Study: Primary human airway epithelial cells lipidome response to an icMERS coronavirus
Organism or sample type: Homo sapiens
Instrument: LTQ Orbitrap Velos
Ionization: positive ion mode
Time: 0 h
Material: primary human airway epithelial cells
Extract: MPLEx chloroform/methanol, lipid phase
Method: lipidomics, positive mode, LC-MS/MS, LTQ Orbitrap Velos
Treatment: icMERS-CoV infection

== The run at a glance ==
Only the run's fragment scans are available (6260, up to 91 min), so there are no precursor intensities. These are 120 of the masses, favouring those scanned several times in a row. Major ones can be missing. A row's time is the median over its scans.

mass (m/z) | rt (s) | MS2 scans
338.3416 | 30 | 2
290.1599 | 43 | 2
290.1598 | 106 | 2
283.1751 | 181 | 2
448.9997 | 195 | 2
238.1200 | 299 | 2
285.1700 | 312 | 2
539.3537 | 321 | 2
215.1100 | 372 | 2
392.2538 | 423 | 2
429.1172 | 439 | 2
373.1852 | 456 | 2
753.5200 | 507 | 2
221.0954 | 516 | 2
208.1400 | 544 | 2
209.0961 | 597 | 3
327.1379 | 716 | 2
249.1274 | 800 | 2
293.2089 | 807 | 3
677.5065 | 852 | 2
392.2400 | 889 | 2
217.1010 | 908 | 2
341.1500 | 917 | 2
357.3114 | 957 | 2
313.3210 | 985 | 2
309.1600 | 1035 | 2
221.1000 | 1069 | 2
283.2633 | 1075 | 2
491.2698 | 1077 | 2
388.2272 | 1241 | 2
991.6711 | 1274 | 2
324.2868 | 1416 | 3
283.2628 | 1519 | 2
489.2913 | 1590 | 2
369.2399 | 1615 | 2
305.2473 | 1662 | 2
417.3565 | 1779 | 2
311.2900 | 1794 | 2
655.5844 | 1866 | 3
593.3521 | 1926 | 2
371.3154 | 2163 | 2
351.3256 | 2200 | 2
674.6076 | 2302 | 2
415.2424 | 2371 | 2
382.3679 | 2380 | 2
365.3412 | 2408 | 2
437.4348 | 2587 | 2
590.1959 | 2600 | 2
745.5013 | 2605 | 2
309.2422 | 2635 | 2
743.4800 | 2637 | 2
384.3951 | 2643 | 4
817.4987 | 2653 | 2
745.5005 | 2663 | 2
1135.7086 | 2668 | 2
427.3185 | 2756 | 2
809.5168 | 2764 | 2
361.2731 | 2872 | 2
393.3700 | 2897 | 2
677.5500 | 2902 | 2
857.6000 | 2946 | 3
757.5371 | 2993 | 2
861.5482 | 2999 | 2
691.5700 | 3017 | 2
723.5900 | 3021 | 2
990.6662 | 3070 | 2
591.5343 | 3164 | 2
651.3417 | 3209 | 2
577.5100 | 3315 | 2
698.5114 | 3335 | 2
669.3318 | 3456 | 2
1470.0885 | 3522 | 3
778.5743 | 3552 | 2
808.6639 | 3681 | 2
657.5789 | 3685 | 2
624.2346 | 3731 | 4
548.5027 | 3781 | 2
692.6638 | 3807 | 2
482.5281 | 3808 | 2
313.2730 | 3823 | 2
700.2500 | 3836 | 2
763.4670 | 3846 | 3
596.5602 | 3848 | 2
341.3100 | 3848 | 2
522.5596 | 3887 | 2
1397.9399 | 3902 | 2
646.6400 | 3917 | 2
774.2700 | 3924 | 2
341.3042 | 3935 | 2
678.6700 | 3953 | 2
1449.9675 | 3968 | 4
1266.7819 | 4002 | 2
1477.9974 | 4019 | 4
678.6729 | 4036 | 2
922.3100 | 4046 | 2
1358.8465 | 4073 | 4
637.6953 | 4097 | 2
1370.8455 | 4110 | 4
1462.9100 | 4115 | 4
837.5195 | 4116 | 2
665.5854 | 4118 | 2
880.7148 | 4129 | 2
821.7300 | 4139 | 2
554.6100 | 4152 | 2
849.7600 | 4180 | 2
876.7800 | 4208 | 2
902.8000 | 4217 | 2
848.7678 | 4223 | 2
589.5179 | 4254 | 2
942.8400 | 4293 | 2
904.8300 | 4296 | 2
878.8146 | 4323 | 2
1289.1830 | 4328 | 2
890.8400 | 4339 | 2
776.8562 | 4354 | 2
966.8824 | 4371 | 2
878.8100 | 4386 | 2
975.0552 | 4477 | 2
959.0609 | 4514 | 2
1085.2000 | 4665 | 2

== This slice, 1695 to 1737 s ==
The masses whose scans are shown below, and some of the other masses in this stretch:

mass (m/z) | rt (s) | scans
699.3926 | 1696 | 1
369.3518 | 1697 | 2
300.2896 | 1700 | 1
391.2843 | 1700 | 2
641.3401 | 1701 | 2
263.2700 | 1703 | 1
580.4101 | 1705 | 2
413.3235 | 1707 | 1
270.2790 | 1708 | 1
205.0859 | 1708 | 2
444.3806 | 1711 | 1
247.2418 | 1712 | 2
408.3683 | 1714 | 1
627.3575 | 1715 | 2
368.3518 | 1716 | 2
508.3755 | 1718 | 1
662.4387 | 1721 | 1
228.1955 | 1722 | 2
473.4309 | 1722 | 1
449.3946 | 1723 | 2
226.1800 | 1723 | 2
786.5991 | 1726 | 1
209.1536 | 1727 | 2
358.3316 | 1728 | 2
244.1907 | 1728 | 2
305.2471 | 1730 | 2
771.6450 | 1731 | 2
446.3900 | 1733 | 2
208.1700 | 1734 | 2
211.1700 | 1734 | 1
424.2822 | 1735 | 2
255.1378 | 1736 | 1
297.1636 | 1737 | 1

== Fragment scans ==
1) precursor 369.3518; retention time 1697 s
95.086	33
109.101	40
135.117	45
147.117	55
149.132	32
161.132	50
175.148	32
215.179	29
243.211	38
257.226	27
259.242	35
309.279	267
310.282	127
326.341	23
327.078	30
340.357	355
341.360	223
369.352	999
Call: Best ion formula, uncertain: C27H45+.

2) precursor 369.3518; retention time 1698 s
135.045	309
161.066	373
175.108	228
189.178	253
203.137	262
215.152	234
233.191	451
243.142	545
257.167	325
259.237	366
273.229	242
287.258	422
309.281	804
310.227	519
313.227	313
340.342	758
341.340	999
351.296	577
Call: Best ion formula, uncertain: C27H45+. A better scan would help confirm this. Much of the strong signal is not assigned to this ion.

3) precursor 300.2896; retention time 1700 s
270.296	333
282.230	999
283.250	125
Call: Ion formula C18H38NO2+; adduct and structure open. Much of the strong signal is not assigned to this ion.

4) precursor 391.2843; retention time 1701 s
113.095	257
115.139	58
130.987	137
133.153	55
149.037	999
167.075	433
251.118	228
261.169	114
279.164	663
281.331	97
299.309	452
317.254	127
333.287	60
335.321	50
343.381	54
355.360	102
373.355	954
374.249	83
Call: Best ion formula, uncertain: C24H39O4+. Much of the strong signal is not assigned to this ion.

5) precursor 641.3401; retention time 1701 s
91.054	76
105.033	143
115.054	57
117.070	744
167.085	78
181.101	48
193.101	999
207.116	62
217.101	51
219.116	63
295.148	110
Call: Best ion formula, uncertain: C47H45O2+.
Candidates for C47H44O2 [M+H]+, with the chance of each:
- O=C(CC(CC(CC(CC(CC(=O)c1ccccc1)c1ccccc1)c1ccccc1)c1ccccc1)c1ccccc1)c1ccccc1 (in silico) (11%)
- none of these (89%)
Annotated peaks:
- 91.054 C7H7+
- 105.033 C7H5O+
- 115.054 C9H7+
- 117.070 C9H9+
- 167.085 C13H11+
- 181.101 C14H13+
- 193.101 C15H13+
- 207.116 C16H15+
- 217.101 C17H13+
- 219.116 C17H15+
- 295.148 C23H19+

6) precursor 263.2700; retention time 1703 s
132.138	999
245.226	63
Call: Best ion formula, uncertain: C14H35N2O2+.
Annotated peaks:
- 132.138 C7H18NO+

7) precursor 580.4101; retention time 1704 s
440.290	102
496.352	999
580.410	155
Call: Best ion formula, uncertain: C35H54N3O4+.
Annotated peaks:
- 440.290 C26H38N3O3+
- 496.352 C30H46N3O3+
- 580.410 C35H54N3O4+ precursor

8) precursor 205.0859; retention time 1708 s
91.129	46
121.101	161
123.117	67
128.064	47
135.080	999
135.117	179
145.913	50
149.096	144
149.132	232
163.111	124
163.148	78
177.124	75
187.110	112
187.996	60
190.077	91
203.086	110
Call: Ion formula C12H13O3+; adduct and structure open. A better scan would help confirm this.
Annotated peaks:
- 121.101 C9H13+
- 135.080 C9H11O+
- 149.096 C10H13O+

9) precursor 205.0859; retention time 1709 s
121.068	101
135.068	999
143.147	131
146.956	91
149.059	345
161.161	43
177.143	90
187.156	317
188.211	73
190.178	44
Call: Best ion formula, uncertain: C12H13O3+. A better scan would help confirm this. Much of the strong signal is not assigned to this ion.

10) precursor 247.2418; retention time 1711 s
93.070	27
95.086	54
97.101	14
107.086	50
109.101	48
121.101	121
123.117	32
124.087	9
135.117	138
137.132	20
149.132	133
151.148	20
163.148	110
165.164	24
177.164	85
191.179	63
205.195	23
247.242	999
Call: Ion formula C18H31+; adduct and structure open.
Annotated peaks:
- 93.070 C7H9+
- 95.086 C7H11+
- 97.101 C7H13+
- 107.086 C8H11+
- 109.101 C8H13+
- 121.101 C9H13+
- 123.117 C9H15+
- 135.117 C10H15+
- 137.132 C10H17+
- 149.132 C11H17+
- 151.148 C11H19+
- 163.148 C12H19+
- 165.164 C12H21+
- 177.164 C13H21+
- 191.179 C14H23+
- 205.195 C15H25+
- 247.242 C18H31+ precursor

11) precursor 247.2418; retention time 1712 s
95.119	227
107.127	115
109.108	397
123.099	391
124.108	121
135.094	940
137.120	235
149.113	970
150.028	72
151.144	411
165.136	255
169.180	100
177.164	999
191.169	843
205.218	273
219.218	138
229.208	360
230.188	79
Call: Best ion formula, uncertain: C18H31+. Much of the strong signal is not assigned to this ion.

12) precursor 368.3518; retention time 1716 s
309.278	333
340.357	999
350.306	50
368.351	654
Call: Best ion formula, uncertain: C23H46NO2+.
Annotated peaks:
- 309.278 C20H37O2+
- 340.357 C22H46NO+
- 368.351 C23H46NO2+ precursor

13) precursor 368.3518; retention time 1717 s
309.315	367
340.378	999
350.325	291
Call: Best ion formula, uncertain: C23H46NO2+. A better scan would help confirm this. Much of the strong signal is not assigned to this ion.

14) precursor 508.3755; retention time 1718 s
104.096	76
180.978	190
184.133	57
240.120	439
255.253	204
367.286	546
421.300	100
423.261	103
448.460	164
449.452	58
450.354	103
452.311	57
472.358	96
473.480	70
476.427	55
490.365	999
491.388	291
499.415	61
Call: Best ion formula, uncertain: C26H55NO6P+.
Annotated peaks:
- 184.133 C10H18NO2+
- 452.311 C22H47NO6P+
- 490.365 C26H53NO5P+

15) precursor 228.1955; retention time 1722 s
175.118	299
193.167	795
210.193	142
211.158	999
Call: Ion formula C13H26NO2+; adduct and structure open. A better scan would help confirm this. Much of the strong signal is not assigned to this ion.

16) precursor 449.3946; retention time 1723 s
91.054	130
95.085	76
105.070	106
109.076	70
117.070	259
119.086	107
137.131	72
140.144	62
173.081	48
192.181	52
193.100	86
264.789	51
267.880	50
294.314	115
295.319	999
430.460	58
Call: Fragments with one fitting formula: 140.144 C9H18N+, 119.086 C9H11+, 117.070 C9H9+, 109.076 C6H9N2+, 105.070 C8H9+, 95.085 C7H11+, 91.054 C7H7+. Formula: undetermined. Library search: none.

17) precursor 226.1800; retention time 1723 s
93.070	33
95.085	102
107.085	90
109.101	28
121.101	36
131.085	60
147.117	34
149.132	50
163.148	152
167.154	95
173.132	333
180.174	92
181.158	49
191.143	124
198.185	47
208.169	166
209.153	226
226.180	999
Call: Ion formula C13H24NO2+; adduct and structure open.
Annotated peaks:
- 93.070 C7H9+
- 95.085 C7H11+
- 107.085 C8H11+
- 109.101 C8H13+
- 121.101 C9H13+
- 131.085 C10H11+
- 147.117 C11H15+
- 149.132 C11H17+
- 163.148 C12H19+
- 173.132 C13H17+
- 180.174 C12H22N+
- 181.158 C12H21O+
- 191.143 C13H19O+
- 198.185 C12H24NO+
- 208.169 C13H22NO+
- 209.153 C13H21O2+
- 226.180 C13H24NO2+ precursor

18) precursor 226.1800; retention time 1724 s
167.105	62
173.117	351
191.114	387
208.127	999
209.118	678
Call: Ion formula C13H24NO2+; adduct and structure open. A better scan would help confirm this. Much of the strong signal is not assigned to this ion.

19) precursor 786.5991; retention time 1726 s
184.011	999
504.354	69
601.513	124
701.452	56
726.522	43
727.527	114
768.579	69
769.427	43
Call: Best ion formula, uncertain: C44H85NO8P+. A better scan would help confirm this. Much of the strong signal is not assigned to this ion.

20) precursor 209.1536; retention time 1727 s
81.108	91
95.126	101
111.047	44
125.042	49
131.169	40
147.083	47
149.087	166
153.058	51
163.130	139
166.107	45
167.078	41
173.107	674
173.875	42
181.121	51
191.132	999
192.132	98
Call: Ion formula C13H21O2+; adduct and structure open. A better scan would help confirm this. Much of the strong signal is not assigned to this ion.

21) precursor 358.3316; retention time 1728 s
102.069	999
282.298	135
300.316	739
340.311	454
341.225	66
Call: Best ion formula, uncertain: C21H44NO3+. Much of the strong signal is not assigned to this ion.

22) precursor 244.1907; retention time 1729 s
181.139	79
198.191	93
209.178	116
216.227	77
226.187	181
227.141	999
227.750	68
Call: C13H26NO3+; most likely C13H25NO3 as [M+H]+. No structure assigned. Much of the strong signal is not assigned to this ion.

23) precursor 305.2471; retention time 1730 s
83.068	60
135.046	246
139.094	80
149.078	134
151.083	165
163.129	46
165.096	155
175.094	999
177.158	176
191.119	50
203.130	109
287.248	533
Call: Ion formula C20H33O2+; adduct and structure open. A better scan would help confirm this. Much of the strong signal is not assigned to this ion.

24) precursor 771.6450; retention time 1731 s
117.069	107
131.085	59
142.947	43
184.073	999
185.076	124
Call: Fragments with one fitting formula: 131.085 C10H11+, 117.069 C9H9+. Formula: undetermined. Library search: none.

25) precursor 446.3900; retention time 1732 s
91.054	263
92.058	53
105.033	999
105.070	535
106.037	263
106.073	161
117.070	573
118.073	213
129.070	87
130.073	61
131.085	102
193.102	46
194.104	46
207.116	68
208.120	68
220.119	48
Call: Fragments with one fitting formula: 131.085 C10H11+, 129.070 C10H9+, 117.070 C9H9+, 105.070 C8H9+, 91.054 C7H7+. Formula: undetermined. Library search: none.

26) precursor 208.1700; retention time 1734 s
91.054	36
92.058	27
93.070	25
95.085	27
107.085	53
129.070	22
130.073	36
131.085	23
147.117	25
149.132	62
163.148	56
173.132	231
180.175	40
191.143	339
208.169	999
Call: Ion formula C13H22NO+; adduct and structure open.
Annotated peaks:
- 91.054 C7H7+
- 93.070 C7H9+
- 95.085 C7H11+
- 107.085 C8H11+
- 131.085 C10H11+
- 147.117 C11H15+
- 149.132 C11H17+
- 163.148 C12H19+
- 173.132 C13H17+
- 180.175 C12H22N+
- 191.143 C13H19O+
- 208.169 C13H22NO+ precursor

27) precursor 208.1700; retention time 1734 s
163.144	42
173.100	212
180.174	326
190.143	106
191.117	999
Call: Ion formula C13H22NO+; adduct and structure open. A better scan would help confirm this. Much of the strong signal is not assigned to this ion.

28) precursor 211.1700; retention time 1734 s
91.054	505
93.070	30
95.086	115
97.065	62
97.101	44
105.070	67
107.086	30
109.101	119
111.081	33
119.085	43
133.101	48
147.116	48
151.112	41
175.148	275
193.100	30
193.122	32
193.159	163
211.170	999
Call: C13H23O2+; most likely C13H22O2 as [M+H]+. No structure assigned.
Annotated peaks:
- 91.054 C7H7+
- 93.070 C7H9+
- 95.086 C7H11+
- 97.065 C6H9O+
- 97.101 C7H13+
- 105.070 C8H9+
- 107.086 C8H11+
- 109.101 C8H13+
- 111.081 C7H11O+
- 133.101 C10H13+
- 147.116 C11H15+
- 151.112 C10H15O+
- 175.148 C13H19+
- 193.159 C13H21O+
- 211.170 C13H23O2+ precursor

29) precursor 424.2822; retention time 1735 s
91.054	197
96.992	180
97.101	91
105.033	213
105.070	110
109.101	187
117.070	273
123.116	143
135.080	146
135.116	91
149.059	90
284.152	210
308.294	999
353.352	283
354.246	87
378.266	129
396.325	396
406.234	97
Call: Fragments with one fitting formula: 123.116 C9H15+, 117.070 C9H9+, 109.101 C8H13+, 105.070 C8H9+, 97.101 C7H13+, 91.054 C7H7+. Formula: undetermined. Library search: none.

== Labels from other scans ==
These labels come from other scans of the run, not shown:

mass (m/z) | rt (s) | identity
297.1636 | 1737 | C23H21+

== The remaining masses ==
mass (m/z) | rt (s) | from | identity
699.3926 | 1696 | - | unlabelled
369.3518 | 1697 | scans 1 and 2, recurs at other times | tentatively C27H45+ (perhaps background, or a peak's tail)
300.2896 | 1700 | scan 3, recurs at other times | probably C18H38NO2+ (the spectrum may be mixed) (perhaps background, or a peak's tail)
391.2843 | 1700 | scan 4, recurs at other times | tentatively C24H39O4+ (the spectrum may be mixed) (perhaps background, or a peak's tail)
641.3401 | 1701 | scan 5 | tentatively C47H45O2+
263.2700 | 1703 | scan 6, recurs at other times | tentatively C14H35N2O2+ (perhaps background, or a peak's tail)
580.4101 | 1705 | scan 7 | tentatively C35H54N3O4+
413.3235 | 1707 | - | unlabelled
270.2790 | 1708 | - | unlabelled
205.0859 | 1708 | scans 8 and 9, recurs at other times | probably C12H13O3+ (perhaps background, or a peak's tail)
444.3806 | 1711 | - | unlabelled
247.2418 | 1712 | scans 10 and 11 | C18H31+
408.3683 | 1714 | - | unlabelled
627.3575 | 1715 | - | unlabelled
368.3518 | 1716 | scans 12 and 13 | tentatively C23H46NO2+
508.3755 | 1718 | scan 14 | tentatively C26H55NO6P+
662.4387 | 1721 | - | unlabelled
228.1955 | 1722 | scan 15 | probably C13H26NO2+ (the spectrum may be mixed)
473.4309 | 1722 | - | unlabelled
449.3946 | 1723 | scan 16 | unlabelled
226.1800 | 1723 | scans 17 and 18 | C13H24NO2+
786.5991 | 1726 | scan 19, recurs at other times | tentatively C44H85NO8P+ (the spectrum may be mixed) (perhaps background, or a peak's tail)
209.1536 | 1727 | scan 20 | probably C13H21O2+ (the spectrum may be mixed)
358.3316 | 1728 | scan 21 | tentatively C21H44NO3+ (the spectrum may be mixed)
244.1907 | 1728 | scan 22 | probably C13H25NO3 [M+H]+ (the spectrum may be mixed)
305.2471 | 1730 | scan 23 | probably C20H33O2+ (the spectrum may be mixed)
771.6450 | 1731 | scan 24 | unlabelled
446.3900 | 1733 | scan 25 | unlabelled
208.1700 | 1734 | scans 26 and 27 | C13H22NO+
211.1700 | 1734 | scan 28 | probably C13H22O2 [M+H]+
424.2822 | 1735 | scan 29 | unlabelled
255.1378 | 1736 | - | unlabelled